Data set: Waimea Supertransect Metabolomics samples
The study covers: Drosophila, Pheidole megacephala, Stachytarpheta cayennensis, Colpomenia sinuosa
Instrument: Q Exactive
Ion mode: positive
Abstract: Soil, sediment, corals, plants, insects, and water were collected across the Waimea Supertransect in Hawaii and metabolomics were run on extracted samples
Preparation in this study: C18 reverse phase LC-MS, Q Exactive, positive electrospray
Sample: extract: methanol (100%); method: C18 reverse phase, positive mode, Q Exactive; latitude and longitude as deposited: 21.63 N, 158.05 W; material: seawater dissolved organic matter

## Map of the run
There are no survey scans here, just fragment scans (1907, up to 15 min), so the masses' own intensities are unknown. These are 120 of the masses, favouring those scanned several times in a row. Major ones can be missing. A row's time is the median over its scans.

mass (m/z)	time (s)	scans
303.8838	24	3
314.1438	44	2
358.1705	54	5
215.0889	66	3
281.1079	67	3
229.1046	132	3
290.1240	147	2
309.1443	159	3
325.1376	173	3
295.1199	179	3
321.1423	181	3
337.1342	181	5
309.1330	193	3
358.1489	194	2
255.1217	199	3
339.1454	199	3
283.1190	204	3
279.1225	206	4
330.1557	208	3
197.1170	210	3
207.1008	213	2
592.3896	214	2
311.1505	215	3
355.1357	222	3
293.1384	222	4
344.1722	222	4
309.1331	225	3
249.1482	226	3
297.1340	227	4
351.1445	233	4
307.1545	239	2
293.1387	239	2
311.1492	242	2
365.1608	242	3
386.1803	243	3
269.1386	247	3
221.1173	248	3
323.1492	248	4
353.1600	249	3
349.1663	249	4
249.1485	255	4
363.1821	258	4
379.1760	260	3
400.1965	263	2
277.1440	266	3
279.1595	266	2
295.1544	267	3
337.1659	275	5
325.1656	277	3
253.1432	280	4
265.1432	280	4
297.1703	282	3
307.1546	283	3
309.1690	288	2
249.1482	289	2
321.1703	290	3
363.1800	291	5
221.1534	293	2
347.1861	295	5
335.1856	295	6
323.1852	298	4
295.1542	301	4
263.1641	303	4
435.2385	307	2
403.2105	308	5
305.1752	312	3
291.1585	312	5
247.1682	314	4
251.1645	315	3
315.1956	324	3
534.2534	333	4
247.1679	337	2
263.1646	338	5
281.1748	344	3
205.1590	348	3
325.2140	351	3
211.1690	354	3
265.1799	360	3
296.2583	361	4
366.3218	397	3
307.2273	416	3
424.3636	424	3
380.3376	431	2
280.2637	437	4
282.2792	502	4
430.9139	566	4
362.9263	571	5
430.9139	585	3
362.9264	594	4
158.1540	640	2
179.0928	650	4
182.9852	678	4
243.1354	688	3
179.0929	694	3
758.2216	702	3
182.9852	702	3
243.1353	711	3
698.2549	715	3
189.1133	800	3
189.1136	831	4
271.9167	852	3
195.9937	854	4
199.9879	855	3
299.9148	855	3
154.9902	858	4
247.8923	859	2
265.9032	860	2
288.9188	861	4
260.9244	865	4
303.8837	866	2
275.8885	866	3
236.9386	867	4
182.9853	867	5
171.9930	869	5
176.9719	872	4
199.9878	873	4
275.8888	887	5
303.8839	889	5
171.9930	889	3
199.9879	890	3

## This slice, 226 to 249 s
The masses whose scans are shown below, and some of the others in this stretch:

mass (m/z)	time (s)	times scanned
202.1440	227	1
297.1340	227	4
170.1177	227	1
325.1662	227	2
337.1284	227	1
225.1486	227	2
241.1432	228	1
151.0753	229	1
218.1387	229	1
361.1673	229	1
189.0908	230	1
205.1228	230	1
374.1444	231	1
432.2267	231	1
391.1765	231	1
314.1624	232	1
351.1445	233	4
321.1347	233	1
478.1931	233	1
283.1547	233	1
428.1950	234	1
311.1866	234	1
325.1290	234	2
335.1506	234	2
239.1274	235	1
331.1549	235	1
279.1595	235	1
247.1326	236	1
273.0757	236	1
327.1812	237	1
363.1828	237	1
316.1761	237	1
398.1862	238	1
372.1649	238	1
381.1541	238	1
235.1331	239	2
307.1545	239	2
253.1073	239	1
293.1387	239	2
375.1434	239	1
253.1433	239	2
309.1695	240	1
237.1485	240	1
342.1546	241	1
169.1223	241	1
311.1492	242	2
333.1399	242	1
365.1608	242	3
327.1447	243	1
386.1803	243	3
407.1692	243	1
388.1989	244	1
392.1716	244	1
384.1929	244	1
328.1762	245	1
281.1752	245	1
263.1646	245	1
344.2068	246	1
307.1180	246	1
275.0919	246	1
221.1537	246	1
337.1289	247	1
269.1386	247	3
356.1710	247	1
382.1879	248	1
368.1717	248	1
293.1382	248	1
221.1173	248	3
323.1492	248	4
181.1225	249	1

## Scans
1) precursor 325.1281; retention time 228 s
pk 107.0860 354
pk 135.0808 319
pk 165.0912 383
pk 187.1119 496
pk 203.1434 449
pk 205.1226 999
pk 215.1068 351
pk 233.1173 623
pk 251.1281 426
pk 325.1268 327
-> Composition C16H21O7+; not identified further.
Peaks: 325.1268 = precursor; 251.1281 = C14H19O4+ loss of C2H2O3; 215.1068 = C14H15O2+ loss of C2H6O5; 205.1226 = C13H17O2+ loss of C3H4O5; 203.1434 = C14H19O+ loss of C2H2O6; 187.1119 = C13H15O+ loss of C3H6O6; 165.0912 = C10H13O2+ loss of C6H8O5; 135.0808 = C9H11O+ loss of C7H10O6; 107.0860 = C8H11+

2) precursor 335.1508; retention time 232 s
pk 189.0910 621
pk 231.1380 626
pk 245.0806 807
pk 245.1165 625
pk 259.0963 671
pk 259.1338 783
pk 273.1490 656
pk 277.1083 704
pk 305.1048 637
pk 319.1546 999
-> Tentative composition C18H23O6+. A better scan would help confirm this.
Peaks: 277.1083 = C15H17O5+ loss of C3H6O; 273.1490 = C17H21O3+ loss of CH2O3; 259.1338 = C16H19O3+ loss of C2H4O3; 189.0910 = C12H13O2+ loss of C6H10O4

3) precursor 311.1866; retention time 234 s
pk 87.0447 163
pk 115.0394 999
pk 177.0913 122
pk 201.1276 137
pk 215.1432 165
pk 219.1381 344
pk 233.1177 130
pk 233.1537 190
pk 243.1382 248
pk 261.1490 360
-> Tentative formulas, best first: C17H27O5+, score 0.73. Under C17H27O5+: fragment formulas: 261.1490 C16H21O3+, 243.1382 C16H19O2+, 233.1537 C15H21O2+, 233.1177 C14H17O3+, 219.1381 C14H19O2+, 215.1432 C15H19O+, 201.1276 C14H17O+, 177.0913 C11H13O2+, 115.0394 C5H7O3+, 87.0447 C4H7O2+.

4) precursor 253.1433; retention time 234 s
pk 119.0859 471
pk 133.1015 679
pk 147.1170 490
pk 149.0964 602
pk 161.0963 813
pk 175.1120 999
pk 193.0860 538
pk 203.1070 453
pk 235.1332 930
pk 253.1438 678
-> Composition C14H21O4+; not identified further.
Peaks: 253.1438 = precursor; 235.1332 = C14H19O3+ loss of H2O; 203.1070 = C13H15O2+; 193.0860 = C11H13O3+ loss of C3H8O; 175.1120 = C12H15O+ loss of C2H6O3; 161.0963 = C11H13O+ loss of C3H8O3; 149.0964 = C10H13O+ loss of C4H8O3; 147.1170 = C11H15+ loss of C3H6O4; 133.1015 = C10H13+ loss of C4H8O4; 119.0859 = C9H11+ loss of C5H10O4

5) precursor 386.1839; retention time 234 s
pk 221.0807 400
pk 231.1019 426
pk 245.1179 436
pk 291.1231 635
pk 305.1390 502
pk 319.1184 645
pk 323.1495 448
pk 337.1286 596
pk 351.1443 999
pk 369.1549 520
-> Not annotated.

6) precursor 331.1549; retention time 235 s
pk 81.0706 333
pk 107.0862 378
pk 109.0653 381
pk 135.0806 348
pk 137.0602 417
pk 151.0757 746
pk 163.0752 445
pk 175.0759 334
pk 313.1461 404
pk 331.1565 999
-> Composition C19H23O5+; not identified further.
Peaks: 331.1565 = precursor; 313.1461 = C19H21O4+ loss of H2O; 175.0759 = C11H11O2+ loss of C8H12O3; 163.0752 = C10H11O2+ loss of C9H12O3; 151.0757 = C9H11O2+ loss of C10H12O3; 137.0602 = C8H9O2+ loss of C11H14O3; 135.0806 = C9H11O+ loss of C10H12O4; 109.0653 = C7H9O+; 107.0862 = C8H11+; 81.0706 = C6H9+

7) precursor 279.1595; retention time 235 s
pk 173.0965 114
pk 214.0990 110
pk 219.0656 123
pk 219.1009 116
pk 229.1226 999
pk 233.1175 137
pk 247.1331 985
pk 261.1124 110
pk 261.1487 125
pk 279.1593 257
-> Composition C16H23O4+; not identified further.
Peaks: 279.1593 = precursor; 261.1487 = C16H21O3+ loss of H2O; 247.1331 = C15H19O3+ loss of CH4O; 233.1175 = C14H17O3+ loss of C2H6O; 229.1226 = C15H17O2+; 214.0990 = C14H14O2+•; 173.0965 = C12H13O+ loss of C4H10O3

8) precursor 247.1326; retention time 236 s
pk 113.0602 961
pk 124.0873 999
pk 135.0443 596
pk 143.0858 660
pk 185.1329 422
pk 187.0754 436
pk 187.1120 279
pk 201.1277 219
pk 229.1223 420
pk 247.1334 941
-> Composition C15H19O3+; not identified further.
Peaks: 247.1334 = precursor; 201.1277 = C14H17O+ loss of CH2O2; 187.1120 = C13H15O+ loss of C2H4O2; 187.0754 = C12H11O2+ loss of C3H8O; 185.1329 = C14H17+ loss of CH2O3; 143.0858 = C11H11+ loss of C4H8O3; 135.0443 = C8H7O2+ loss of C7H12O; 113.0602 = C6H9O2+ loss of C9H10O

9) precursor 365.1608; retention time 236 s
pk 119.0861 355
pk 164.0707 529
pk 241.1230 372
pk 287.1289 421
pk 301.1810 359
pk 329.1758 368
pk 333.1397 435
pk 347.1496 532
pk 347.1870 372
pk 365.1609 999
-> Ion C19H25O7+, likely [M+H]+ of C19H24O7; structure open. A better scan would help confirm this.
Peaks: 365.1609 = precursor; 347.1496 = C19H23O6+ loss of H2O; 287.1289 = C17H19O4+ loss of C2H6O3; 241.1230 = C16H17O2+ loss of C3H8O5; 119.0861 = C9H11+

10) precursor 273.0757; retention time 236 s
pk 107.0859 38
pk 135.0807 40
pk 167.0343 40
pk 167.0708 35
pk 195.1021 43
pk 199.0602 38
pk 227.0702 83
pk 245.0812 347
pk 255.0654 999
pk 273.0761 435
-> Composition C15H13O5+; not identified further.
Peaks: 273.0761 = precursor; 255.0654 = C15H11O4+ loss of H2O; 245.0812 = C14H13O4+ loss of CO

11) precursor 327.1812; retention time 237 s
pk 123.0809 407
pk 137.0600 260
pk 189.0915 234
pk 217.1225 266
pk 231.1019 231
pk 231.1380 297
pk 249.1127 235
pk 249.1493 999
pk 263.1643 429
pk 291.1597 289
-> Ion C17H27O6+, likely [M+H]+ of C17H26O6; structure open.
Peaks: 291.1597 = C17H23O4+ loss of 2 H2O; 263.1643 = C16H23O3+ loss of CH2O2 + H2O; 249.1493 = C15H21O3+ loss of C2H6O3; 249.1127 = C14H17O4+; 231.1380 = C15H19O2+; 231.1019 = C14H15O3+; 217.1225 = C14H17O2+; 137.0600 = C8H9O2+ loss of C9H18O4; 123.0809 = C8H11O+

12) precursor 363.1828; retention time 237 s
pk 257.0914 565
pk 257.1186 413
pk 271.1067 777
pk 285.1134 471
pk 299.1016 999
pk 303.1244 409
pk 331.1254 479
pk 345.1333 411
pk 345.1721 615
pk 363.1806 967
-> Unknown.

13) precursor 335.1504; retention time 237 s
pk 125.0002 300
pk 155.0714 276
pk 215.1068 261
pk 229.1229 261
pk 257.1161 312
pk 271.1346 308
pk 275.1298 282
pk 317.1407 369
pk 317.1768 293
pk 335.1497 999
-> Tentative composition C18H23O6+. A better scan would help confirm this.
Peaks: 335.1497 = precursor; 317.1407 = C18H21O5+ loss of H2O; 275.1298 = C16H19O4+ loss of C2H4O2; 271.1346 = C17H19O3+ loss of CH2O2 + H2O; 229.1229 = C15H17O2+ loss of C3H6O4; 215.1068 = C14H15O2+ loss of C4H8O4; 155.0714 = C8H11O3+ loss of C10H12O3

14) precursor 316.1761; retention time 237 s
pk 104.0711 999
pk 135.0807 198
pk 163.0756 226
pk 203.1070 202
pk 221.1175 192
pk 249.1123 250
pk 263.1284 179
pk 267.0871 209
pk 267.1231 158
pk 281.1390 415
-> Composition C15H26NO6+; not identified further.
Peaks: 281.1390 = C15H21O5+ loss of H2O + NH3; 267.1231 = C14H19O5+; 263.1284 = C15H19O4+ loss of 2 H2O + NH3; 249.1123 = C14H17O4+; 221.1175 = C13H17O3+; 203.1070 = C13H15O2+; 163.0756 = C10H11O2+; 135.0807 = C9H11O+ loss of C6H15NO5

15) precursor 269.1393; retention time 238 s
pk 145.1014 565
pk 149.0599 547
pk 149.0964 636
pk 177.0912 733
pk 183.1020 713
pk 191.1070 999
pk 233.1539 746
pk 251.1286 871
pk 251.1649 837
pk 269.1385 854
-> Tentative composition C14H21O5+.
Peaks: 269.1385 = precursor; 251.1286 = C14H19O4+ loss of H2O; 191.1070 = C12H15O2+ loss of C2H6O3; 183.1020 = C10H15O3+ loss of C4H6O2; 177.0912 = C11H13O2+ loss of C3H8O3; 149.0964 = C10H13O+ loss of C4H8O4; 149.0599 = C9H9O2+ loss of C5H12O3; 145.1014 = C11H13+ loss of C3H8O5

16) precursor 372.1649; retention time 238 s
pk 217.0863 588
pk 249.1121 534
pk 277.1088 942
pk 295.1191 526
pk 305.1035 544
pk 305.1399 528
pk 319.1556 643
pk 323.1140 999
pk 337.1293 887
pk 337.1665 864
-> Ion C17H26NO8+, likely [M+NH4]+ of C17H22O8; structure open.
Peaks: 337.1293 = C17H21O7+ loss of H2O + NH3; 323.1140 = C16H19O7+; 305.1035 = C16H17O6+; 295.1191 = C15H19O6+ loss of C2H7NO2; 277.1088 = C15H17O5+

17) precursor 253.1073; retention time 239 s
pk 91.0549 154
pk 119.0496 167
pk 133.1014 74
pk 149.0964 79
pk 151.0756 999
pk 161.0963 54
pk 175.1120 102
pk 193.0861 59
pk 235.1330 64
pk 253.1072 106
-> Ion C13H17O5+, likely [M+H]+ of C13H16O5; structure open.
Possible structures for C13H16O5 [M+H]+ (probability): COc1cc(CCOC(=O)CC(C)=O)ccc1O (in silico), p=0.08; COc1cc(C(C)OC(C)=O)ccc1OC(C)=O, p=0.05; something else, p=0.87
Peaks: 253.1072 = precursor; 193.0861 = C11H13O3+ loss of C2H4O2; 175.1120 = C12H15O+ loss of CH2O4; 161.0963 = C11H13O+ loss of C2H4O4; 151.0756 = C9H11O2+ loss of C4H6O3; 149.0964 = C10H13O+ loss of C3H4O4; 133.1014 = C10H13+ loss of C3H4O5; 119.0496 = C8H7O+ loss of C5H10O4; 91.0549 = C7H7+ loss of C6H10O5

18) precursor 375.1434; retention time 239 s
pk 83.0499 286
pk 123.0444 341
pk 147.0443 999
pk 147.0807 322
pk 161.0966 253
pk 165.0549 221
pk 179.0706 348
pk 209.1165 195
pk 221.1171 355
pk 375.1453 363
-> Composition C20H23O7+; not identified further.
Peaks: 375.1453 = precursor; 179.0706 = C10H11O3+ loss of C10H12O4; 165.0549 = C9H9O3+; 161.0966 = C11H13O+; 147.0807 = C10H11O+; 147.0443 = C9H7O2+; 123.0444 = C7H7O2+; 83.0499 = C5H7O+

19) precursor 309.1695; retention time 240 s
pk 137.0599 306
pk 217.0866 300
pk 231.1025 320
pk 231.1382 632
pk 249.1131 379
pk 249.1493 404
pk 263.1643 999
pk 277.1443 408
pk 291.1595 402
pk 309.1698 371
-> Comes out with scan 11, and together they fit one molecule, C17H26O6, as [M+H]+ there and [M+H-H2O]+ here. That would make the ion C17H25O5+.
Peaks: 309.1698 = precursor; 291.1595 = C17H23O4+ loss of H2O; 277.1443 = C16H21O4+ loss of CH4O; 263.1643 = C16H23O3+ loss of CH2O2; 249.1493 = C15H21O3+ loss of C2H4O2; 249.1131 = C14H17O4+ loss of C3H8O; 231.1382 = C15H19O2+ loss of C2H6O3; 231.1025 = C14H15O3+; 137.0599 = C8H9O2+ loss of C9H16O3

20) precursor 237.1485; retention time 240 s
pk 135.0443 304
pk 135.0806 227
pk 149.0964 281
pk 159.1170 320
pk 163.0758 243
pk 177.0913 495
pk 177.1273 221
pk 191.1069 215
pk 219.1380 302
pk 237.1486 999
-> Composition C14H21O3+; not identified further.
Peaks: 237.1486 = precursor; 191.1069 = C12H15O2+ loss of C2H6O; 177.1273 = C12H17O+ loss of C2H4O2; 177.0913 = C11H13O2+ loss of C3H8O; 163.0758 = C10H11O2+ loss of C4H10O; 159.1170 = C12H15+ loss of C2H6O3; 149.0964 = C10H13O+ loss of C4H8O2; 135.0806 = C9H11O+ loss of C5H10O2; 135.0443 = C8H7O2+ loss of C6H14O

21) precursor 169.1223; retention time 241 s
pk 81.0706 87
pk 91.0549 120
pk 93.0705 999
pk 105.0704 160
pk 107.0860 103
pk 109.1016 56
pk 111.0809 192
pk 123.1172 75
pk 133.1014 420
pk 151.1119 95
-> Ion C10H17O2+, likely [M+H]+ of C10H16O2; structure open.
Peaks: 151.1119 = C10H15O+ loss of H2O; 133.1014 = C10H13+ loss of 2 H2O; 123.1172 = C9H15+ loss of CH2O2; 111.0809 = C7H11O+ loss of C3H6O; 109.1016 = C8H13+ loss of C2H4O2; 107.0860 = C8H11+ loss of C2H6O2; 105.0704 = C8H9+; 93.0705 = C7H9+ loss of C3H8O2; 91.0549 = C7H7+; 81.0706 = C6H9+ loss of C4H8O2

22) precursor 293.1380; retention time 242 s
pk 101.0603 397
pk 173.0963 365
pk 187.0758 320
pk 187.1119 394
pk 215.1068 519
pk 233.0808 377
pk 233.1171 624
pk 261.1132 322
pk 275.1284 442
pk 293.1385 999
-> Composition C16H21O5+; not identified further.
Peaks: 293.1385 = precursor; 275.1284 = C16H19O4+ loss of H2O; 261.1132 = C15H17O4+ loss of CH4O; 215.1068 = C14H15O2+ loss of C2H6O3; 187.1119 = C13H15O+ loss of C3H6O4; 187.0758 = C12H11O2+ loss of C4H10O3; 173.0963 = C12H13O+ loss of C4H8O4; 101.0603 = C5H9O2+ loss of C11H12O3

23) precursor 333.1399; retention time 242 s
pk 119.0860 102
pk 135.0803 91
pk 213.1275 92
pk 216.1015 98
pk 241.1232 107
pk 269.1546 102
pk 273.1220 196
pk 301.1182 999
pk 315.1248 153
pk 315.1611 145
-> Likely metal adduct ion.

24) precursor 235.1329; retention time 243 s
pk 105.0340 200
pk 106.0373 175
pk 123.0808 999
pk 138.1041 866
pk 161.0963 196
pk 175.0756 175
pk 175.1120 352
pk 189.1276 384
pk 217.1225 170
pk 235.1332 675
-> Composition C14H19O3+; not identified further.
Peaks: 235.1332 = precursor; 217.1225 = C14H17O2+ loss of H2O; 189.1276 = C13H17O+ loss of CH2O2; 175.1120 = C12H15O+ loss of C2H4O2; 175.0756 = C11H11O2+ loss of C3H8O; 161.0963 = C11H13O+ loss of C3H6O2; 123.0808 = C8H11O+ loss of C6H8O2; 105.0340 = C7H5O+ loss of C7H14O2

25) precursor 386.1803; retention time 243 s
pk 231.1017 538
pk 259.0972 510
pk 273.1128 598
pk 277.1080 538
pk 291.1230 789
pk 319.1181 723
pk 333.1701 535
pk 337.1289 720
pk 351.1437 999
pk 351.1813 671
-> Composition C18H28NO8+; not identified further.
Peaks: 337.1289 = C17H21O7+; 319.1181 = C17H19O6+; 291.1230 = C16H19O5+; 277.1080 = C15H17O5+; 273.1128 = C16H17O4+; 259.0972 = C15H15O4+

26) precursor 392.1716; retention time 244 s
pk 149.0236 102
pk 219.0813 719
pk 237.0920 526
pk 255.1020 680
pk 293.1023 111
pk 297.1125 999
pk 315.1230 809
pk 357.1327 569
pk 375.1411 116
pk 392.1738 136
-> No confident match or formula.

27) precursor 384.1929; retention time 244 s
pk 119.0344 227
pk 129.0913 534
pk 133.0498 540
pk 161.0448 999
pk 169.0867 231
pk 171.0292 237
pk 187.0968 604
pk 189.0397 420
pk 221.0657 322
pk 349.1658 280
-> Fragments with one fitting formula: 129.0913 C7H13O2+.

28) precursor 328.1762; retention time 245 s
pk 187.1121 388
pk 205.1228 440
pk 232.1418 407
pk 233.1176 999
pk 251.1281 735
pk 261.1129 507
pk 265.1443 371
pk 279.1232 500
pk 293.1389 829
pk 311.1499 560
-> Composition C16H26NO6+; not identified further.
Peaks: 311.1499 = C16H23O6+ loss of NH3; 293.1389 = C16H21O5+ loss of H2O + NH3; 279.1232 = C15H19O5+; 265.1443 = C15H21O4+ loss of CH5NO2; 261.1129 = C15H17O4+; 251.1281 = C14H19O4+ loss of C2H7NO2; 233.1176 = C14H17O3+; 205.1228 = C13H17O2+ loss of C3H9NO4; 187.1121 = C13H15O+

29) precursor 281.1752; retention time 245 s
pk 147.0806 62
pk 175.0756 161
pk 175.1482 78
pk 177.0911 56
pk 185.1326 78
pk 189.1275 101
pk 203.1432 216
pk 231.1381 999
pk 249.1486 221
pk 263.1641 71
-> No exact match. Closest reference: 5,8-Dihydroxy-3,5,8-trimethyl-4a,5,6,7,7a,8,9,9a-octahydroazuleno[6,5-b]furan-2(4H)-one, CC1=C2CC3C(CCC3(C)O)C(C)(O)CC2OC1=O ([M+H]+ 267.1591), shifted by +14.0157 (+CH2). That gives C16H24O4 ([M+H]+). Most simply one more CH2 (methylated form or homolog), position undetermined. The formula is firmer than the structure.
Peaks: 249.1486 = C15H21O3+ loss of CH4O; 231.1381 = C15H19O2+; 203.1432 = C14H19O+ loss of C2H6O3; 189.1275 = C13H17O+ loss of C3H8O3; 185.1326 = C14H17+; 177.0911 = C11H13O2+ loss of C5H12O2; 175.1482 = C13H19+ loss of C3H6O4; 147.0806 = C10H11O+ loss of C6H14O3

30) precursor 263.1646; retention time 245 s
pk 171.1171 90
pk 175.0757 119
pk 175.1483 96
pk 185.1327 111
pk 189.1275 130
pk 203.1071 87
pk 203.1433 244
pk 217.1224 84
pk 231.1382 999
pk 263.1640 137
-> Appears at about the same time as scan 29, and together they fit one molecule, C16H24O4, as [M+H]+ there and [M+H-H2O]+ here. The ion is then C16H23O3+.
Peaks: 263.1640 = precursor; 231.1382 = C15H19O2+ loss of CH4O; 217.1224 = C14H17O2+ loss of C2H6O; 203.1433 = C14H19O+ loss of C2H4O2; 203.1071 = C13H15O2+ loss of C3H8O; 189.1275 = C13H17O+ loss of C3H6O2; 185.1327 = C14H17+ loss of C2H6O3; 175.1483 = C13H19+ loss of C3H4O3; 175.0757 = C11H11O2+ loss of C5H12O; 171.1171 = C13H15+ loss of C3H8O3

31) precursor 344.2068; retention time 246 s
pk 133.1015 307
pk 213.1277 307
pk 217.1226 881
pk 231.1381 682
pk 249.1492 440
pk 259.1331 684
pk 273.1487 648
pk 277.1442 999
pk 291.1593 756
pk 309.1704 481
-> Ion C17H30NO6+, likely [M+NH4]+ of C17H26O6; structure open.
Peaks: 309.1704 = C17H25O5+ loss of H2O + NH3; 291.1593 = C17H23O4+ loss of 2 H2O + NH3; 277.1442 = C16H21O4+; 273.1487 = C17H21O3+; 259.1331 = C16H19O3+; 249.1492 = C15H21O3+; 231.1381 = C15H19O2+; 217.1226 = C14H17O2+; 213.1277 = C15H17O+; 133.1015 = C10H13+

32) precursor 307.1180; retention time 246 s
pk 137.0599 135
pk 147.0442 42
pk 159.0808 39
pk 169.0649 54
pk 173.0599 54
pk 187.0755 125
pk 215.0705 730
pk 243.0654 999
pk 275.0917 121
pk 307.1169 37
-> Composition C16H19O6+; not identified further.
Peaks: 307.1169 = precursor; 275.0917 = C15H15O5+ loss of CH4O; 243.0654 = C14H11O4+; 215.0705 = C13H11O3+ loss of C3H8O3; 187.0755 = C12H11O2+ loss of C4H8O4; 173.0599 = C11H9O2+ loss of C5H10O4; 169.0649 = C12H9O+ loss of C4H10O5; 147.0442 = C9H7O2+ loss of C7H12O4; 137.0599 = C8H9O2+ loss of C8H10O4

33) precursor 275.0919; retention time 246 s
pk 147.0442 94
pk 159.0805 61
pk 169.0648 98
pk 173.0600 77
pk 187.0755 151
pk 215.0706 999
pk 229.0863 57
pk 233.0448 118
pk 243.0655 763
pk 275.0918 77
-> Composition C15H15O5+; not identified further.
Peaks: 275.0918 = precursor; 243.0655 = C14H11O4+ loss of CH4O; 233.0448 = C12H9O5+ loss of C3H6; 229.0863 = C14H13O3+ loss of CH2O2; 215.0706 = C13H11O3+ loss of C2H4O2; 187.0755 = C12H11O2+ loss of C3H4O3; 173.0600 = C11H9O2+ loss of C4H6O3; 169.0648 = C12H9O+ loss of C3H6O4; 159.0805 = C11H11O+ loss of C4H4O4; 147.0442 = C9H7O2+ loss of C6H8O3

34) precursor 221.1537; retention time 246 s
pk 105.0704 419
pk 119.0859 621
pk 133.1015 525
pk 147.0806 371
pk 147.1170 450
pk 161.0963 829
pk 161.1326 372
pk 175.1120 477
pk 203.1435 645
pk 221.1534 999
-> Composition C14H21O2+; not identified further.
Peaks: 221.1534 = precursor; 203.1435 = C14H19O+ loss of H2O; 175.1120 = C12H15O+ loss of C2H6O; 161.1326 = C12H17+ loss of C2H4O2; 161.0963 = C11H13O+ loss of C3H8O; 147.1170 = C11H15+ loss of C3H6O2; 147.0806 = C10H11O+ loss of C4H10O; 133.1015 = C10H13+ loss of C4H8O2; 119.0859 = C9H11+ loss of C5H10O2; 105.0704 = C8H9+ loss of C6H12O2

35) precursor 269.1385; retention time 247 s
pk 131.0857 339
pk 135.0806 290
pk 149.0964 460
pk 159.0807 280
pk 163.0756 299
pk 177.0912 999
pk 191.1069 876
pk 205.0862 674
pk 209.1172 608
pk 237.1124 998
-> Composition C14H21O5+; not identified further.
Peaks: 237.1124 = C13H17O4+ loss of CH4O; 209.1172 = C12H17O3+ loss of C2H4O2; 205.0862 = C12H13O3+; 191.1069 = C12H15O2+ loss of C2H6O3; 177.0912 = C11H13O2+ loss of C3H8O3; 163.0756 = C10H11O2+ loss of C4H10O3; 159.0807 = C11H11O+; 149.0964 = C10H13O+ loss of C4H8O4; 135.0806 = C9H11O+ loss of C5H10O4; 131.0857 = C10H11+ loss of C4H10O5

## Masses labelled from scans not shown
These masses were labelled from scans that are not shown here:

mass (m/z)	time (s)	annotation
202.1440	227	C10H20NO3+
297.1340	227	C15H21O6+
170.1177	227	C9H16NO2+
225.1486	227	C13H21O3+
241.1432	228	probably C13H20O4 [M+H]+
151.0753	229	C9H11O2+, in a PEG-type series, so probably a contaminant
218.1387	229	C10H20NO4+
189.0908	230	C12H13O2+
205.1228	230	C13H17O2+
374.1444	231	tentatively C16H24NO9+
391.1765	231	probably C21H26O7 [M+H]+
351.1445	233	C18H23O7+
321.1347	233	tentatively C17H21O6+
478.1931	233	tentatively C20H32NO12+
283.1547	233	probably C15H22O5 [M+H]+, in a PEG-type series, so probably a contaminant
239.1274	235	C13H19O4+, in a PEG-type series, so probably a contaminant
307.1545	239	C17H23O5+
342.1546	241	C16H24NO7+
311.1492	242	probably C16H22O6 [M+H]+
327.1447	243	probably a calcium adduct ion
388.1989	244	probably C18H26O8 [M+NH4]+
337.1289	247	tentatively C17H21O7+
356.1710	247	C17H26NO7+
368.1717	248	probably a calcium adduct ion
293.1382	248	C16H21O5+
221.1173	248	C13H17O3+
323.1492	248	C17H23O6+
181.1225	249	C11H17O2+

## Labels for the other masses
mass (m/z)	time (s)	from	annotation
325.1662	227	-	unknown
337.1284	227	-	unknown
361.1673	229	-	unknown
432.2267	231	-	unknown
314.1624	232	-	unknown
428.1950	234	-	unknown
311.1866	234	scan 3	unknown
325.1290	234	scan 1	C16H21O7+
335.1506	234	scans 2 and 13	tentatively C18H23O6+
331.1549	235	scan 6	C19H23O5+
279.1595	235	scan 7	C16H23O4+
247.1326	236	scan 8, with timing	probably [M+H-2H2O]+ of the molecule that gives 283.1547 (C15H22O5), in a PEG-type series, so probably a contaminant
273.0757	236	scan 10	C15H13O5+
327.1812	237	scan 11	probably C17H26O6 [M+H]+, in a PEG-type series, so probably a contaminant
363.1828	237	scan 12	unknown
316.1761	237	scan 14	C15H26NO6+
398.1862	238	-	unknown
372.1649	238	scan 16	probably C17H22O8 [M+NH4]+
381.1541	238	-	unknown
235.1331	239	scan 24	C14H19O3+
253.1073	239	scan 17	probably C13H16O5 [M+H]+
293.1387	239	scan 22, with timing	probably [M+H-H2O]+ of the molecule that gives 311.1492 (C16H22O6)
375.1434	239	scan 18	C20H23O7+
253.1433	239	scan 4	C14H21O4+
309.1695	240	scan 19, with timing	probably [M+H-H2O]+ of the molecule that gives 327.1812 (C17H26O6), in a PEG-type series, so probably a contaminant
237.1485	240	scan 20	C14H21O3+
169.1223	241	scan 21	probably C10H16O2 [M+H]+
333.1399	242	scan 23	probably a metal adduct ion
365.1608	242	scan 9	probably C19H24O7 [M+H]+
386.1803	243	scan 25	C18H28NO8+
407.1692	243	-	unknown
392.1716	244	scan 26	unknown
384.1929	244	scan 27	unknown
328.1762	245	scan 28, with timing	probably [M+NH4]+ of the molecule that gives 311.1492 (C16H22O6)
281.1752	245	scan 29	probably C16H24O4 [M+H]+
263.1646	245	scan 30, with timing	probably [M+H-H2O]+ of the molecule that gives 281.1752 (C16H24O4)
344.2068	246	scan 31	probably C17H26O6 [M+NH4]+
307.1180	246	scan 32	C16H19O6+
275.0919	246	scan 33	C15H15O5+
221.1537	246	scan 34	C14H21O2+
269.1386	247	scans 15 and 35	tentatively C14H21O5+
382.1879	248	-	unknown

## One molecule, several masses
- At 233 s, 2 masses probably come from one molecule, C15H22O5, in a PEG-type series, so probably a contaminant: 283.1547 [M+H]+ and 247.1326 [M+H-2H2O]+.
- At 237 s, 2 masses probably come from one molecule, C17H26O6, in a PEG-type series, so probably a contaminant: 327.1812 [M+H]+ and 309.1695 [M+H-H2O]+.
- At 242 s, 3 masses probably come from one molecule, C16H22O6: 311.1492 [M+H]+, 328.1762 [M+NH4]+ and 293.1387 [M+H-H2O]+.
- At 245 s, 2 masses probably come from one molecule, C16H24O4: 281.1752 [M+H]+ and 263.1646 [M+H-H2O]+.